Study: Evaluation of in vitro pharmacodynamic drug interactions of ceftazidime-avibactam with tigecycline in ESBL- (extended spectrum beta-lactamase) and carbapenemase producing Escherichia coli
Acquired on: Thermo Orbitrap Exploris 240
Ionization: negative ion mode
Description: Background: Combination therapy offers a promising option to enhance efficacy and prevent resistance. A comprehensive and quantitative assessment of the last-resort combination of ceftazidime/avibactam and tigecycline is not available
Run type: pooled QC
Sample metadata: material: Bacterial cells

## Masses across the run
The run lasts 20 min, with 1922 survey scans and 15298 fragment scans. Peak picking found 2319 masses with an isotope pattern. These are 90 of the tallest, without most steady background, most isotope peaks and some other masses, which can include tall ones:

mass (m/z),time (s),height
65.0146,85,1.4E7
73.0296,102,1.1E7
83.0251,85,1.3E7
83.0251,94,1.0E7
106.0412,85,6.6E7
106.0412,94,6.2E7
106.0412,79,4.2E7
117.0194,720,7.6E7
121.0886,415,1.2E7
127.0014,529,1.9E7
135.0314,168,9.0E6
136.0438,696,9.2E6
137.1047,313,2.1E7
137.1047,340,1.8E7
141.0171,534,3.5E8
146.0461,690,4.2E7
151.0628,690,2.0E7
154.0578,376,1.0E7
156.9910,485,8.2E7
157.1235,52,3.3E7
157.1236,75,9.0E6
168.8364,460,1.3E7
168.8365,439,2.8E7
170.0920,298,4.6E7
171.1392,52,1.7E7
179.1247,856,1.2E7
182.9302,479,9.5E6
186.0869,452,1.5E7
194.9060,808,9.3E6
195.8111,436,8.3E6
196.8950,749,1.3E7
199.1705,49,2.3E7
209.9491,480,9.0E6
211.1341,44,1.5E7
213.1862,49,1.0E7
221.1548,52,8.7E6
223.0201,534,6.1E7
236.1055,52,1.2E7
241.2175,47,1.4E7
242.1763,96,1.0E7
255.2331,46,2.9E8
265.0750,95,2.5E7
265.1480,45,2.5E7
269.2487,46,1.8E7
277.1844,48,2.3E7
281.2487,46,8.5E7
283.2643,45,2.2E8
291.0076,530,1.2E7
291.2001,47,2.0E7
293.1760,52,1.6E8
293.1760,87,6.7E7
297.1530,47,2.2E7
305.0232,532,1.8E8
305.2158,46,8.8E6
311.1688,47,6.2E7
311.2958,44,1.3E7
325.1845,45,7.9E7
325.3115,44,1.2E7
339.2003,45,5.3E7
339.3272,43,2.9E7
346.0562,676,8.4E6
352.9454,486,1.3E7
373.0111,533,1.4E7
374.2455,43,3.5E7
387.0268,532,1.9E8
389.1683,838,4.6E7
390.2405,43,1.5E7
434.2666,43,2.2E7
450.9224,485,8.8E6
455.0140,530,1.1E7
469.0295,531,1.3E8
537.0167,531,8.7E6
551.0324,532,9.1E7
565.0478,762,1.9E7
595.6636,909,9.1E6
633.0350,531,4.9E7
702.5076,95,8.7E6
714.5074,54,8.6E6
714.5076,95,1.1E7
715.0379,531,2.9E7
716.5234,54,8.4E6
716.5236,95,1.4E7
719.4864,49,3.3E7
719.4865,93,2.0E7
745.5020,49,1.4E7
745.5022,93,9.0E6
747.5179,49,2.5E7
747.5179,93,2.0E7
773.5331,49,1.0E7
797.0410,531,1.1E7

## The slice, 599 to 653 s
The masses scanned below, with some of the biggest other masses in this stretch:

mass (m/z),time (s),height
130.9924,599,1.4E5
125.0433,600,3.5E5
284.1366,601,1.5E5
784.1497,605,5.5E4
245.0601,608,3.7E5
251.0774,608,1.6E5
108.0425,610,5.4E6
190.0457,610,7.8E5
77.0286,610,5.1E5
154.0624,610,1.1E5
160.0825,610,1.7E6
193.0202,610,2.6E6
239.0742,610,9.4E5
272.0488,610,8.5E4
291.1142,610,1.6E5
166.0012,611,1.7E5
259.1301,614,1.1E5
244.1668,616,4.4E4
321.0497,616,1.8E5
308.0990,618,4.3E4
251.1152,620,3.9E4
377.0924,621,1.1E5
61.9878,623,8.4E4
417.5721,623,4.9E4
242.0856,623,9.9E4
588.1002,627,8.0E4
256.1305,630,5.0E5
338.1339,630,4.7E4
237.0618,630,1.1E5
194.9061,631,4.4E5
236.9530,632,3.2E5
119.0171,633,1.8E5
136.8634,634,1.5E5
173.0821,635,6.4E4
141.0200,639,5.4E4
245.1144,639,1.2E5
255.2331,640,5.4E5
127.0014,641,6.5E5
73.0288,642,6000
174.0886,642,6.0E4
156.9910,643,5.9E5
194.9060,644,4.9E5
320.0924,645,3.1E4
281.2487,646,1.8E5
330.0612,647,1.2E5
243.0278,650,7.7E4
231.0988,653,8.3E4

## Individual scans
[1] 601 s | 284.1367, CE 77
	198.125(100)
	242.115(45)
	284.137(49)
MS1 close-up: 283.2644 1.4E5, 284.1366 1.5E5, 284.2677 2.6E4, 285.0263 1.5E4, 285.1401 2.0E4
C11H18N5O4-; most likely C11H19N5O4 as [M-H]-. No structure assigned. Estimated probability 1.00.
Assigned peaks:
- 198.125 = C9H16N3O2- (loss of C2H2N2O2)
- 242.115 = C10H16N3O4- (loss of CH2N2)
- 284.137 = C11H18N5O4- (precursor)
Candidates for C11H19N5O4 [M-H]-, with the chance of each:
- NC(N)=NCCCC(NC(=O)C1CCC(=O)N1)C(=O)O, p=0.49
- cyclo(L-arginyl-glutamyl), N=C(N)NCCCC1NC(=O)C(CCC(=O)O)NC1=O, p=0.16
- not listed, p=0.35

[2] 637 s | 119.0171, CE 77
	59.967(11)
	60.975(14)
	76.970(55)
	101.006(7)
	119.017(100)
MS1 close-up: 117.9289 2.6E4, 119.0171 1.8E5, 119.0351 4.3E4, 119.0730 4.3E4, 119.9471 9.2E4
Best ion formula, uncertain: C4H7O2S-. Estimated probability 0.51. Class: Sulfonyls.
Assigned peaks:
- 60.975 = CHOS- (loss of C3H6O)
- 76.970 = CHO2S- (loss of C3H6)
- 101.006 = C4H5OS- (loss of H2O)
- 119.017 = C4H7O2S- (precursor)

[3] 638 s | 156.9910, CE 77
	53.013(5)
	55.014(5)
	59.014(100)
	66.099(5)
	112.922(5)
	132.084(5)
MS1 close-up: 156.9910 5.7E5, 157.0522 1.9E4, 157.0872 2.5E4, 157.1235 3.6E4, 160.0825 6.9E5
Mass differences fit H3PO4 to 59.014.

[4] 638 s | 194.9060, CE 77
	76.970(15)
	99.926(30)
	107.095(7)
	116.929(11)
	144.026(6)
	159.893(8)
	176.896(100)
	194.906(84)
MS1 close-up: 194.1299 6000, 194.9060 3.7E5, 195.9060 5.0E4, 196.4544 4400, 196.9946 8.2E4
Likely inorganic or metal-containing ion. Estimated probability 0.80.

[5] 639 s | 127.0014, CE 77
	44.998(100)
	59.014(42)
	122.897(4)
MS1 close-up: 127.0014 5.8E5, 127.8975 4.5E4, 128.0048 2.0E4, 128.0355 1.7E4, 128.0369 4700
Likely salt cluster ion: C3H4O4Na-. A better scan would help confirm this. Estimated probability 0.95.

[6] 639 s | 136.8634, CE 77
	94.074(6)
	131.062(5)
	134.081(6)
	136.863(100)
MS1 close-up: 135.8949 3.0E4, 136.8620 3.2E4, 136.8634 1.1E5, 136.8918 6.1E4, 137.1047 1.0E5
Likely inorganic or metal-containing ion. A better scan would help confirm this. Estimated probability 0.78. The spectrum may be mixed.

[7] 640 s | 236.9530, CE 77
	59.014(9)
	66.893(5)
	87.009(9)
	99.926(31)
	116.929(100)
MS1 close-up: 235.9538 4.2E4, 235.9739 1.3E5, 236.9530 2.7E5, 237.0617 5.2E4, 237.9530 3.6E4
Likely inorganic or metal-containing ion. A better scan would help confirm this. Estimated probability 0.78.

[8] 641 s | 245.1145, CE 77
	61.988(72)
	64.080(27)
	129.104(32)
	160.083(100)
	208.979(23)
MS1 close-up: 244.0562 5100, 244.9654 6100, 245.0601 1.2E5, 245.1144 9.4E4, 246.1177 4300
The ion is C10H17N2O5-. A better scan would help confirm this. Much of the strong signal is not assigned to this ion. The spectrum may be mixed.

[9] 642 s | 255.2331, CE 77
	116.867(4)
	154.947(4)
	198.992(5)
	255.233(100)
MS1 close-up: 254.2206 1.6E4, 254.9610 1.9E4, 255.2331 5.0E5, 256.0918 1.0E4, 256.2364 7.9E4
The ion is C16H31O2-.

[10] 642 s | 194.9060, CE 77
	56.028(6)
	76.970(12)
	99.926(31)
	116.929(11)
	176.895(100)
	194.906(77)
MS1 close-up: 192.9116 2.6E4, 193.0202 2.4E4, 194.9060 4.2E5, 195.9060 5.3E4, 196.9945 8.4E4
Likely inorganic or metal-containing ion. Estimated probability 0.80.

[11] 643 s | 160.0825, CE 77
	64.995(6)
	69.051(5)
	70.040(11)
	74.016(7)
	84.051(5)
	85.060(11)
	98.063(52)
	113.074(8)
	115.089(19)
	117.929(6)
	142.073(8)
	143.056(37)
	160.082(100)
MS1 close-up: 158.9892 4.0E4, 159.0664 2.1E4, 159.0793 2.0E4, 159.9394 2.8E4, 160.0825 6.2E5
Mass differences fit NH3 to 143.056, H2O to 142.073.

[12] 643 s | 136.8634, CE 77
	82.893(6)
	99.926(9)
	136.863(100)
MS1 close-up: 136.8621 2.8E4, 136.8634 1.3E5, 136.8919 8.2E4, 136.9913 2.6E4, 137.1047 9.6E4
Likely inorganic or metal-containing ion. A better scan would help confirm this. Estimated probability 0.78. The spectrum may be mixed.

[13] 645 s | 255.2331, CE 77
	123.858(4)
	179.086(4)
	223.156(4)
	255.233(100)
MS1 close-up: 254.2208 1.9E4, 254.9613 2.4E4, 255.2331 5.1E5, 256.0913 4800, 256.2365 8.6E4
The ion is C16H31O2-.

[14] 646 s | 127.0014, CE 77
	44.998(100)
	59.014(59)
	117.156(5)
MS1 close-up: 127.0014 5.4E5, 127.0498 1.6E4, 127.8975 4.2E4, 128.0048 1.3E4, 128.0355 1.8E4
Likely salt cluster ion: C3H4O4Na-. A better scan would help confirm this. Estimated probability 0.95.

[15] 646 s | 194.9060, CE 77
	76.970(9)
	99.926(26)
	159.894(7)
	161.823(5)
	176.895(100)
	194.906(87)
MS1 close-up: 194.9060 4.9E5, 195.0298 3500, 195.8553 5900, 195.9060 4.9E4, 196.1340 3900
Likely inorganic or metal-containing ion. Estimated probability 0.80.

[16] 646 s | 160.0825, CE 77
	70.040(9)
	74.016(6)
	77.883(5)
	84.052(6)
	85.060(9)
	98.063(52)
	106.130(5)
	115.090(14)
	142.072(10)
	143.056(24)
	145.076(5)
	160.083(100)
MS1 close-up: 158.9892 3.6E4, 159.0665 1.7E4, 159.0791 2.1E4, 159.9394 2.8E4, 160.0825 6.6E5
Mass differences fit NH3 to 143.056, H2O to 142.072.

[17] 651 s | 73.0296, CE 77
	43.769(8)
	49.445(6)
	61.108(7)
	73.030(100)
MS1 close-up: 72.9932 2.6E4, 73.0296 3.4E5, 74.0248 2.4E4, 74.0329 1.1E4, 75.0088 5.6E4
The ion is C3H5O2-. A better scan would help confirm this.

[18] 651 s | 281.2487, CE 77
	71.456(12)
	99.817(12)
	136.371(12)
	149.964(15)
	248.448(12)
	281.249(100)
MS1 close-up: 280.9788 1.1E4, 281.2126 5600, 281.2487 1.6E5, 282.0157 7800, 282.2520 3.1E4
The ion is C18H33O2-. A better scan would help confirm this.

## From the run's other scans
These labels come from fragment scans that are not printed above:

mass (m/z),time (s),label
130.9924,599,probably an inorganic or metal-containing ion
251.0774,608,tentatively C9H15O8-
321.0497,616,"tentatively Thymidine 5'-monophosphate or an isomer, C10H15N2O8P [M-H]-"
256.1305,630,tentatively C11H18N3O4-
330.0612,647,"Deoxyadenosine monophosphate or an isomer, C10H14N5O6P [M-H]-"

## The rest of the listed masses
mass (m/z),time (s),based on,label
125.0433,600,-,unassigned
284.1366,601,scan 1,probably C11H19N5O4 [M-H]-
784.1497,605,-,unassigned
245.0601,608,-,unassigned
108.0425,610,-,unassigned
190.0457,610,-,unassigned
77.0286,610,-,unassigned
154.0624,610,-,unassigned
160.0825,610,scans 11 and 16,unassigned
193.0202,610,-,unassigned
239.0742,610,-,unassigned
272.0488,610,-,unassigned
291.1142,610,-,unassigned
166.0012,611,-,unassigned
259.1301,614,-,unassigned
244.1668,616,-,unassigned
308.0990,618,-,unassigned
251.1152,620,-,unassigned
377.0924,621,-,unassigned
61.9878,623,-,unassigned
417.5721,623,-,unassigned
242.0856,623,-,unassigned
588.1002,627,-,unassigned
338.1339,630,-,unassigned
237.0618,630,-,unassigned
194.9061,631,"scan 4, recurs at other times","probably an inorganic or metal-containing ion (perhaps background, or a peak's tail)"
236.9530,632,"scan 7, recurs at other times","probably an inorganic or metal-containing ion (perhaps background, or a peak's tail)"
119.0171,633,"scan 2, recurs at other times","tentatively C4H7O2S- (perhaps background, or a peak's tail)"
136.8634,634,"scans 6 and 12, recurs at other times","probably an inorganic or metal-containing ion (perhaps background, or a peak's tail)"
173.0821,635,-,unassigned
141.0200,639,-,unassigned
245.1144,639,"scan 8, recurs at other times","probably C10H17N2O5- (the spectrum may be mixed) (perhaps background, or a peak's tail)"
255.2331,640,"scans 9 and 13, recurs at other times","probably C16H31O2- (perhaps background, or a peak's tail)"
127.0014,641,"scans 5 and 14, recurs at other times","probably a salt cluster ion (perhaps background, or a peak's tail)"
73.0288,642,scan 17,probably C3H5O2-
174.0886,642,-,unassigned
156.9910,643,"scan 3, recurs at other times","unassigned (perhaps background, or a peak's tail)"
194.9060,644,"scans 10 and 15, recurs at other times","probably an inorganic or metal-containing ion (perhaps background, or a peak's tail)"
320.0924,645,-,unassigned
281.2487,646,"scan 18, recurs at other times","probably C18H33O2- (perhaps background, or a peak's tail)"
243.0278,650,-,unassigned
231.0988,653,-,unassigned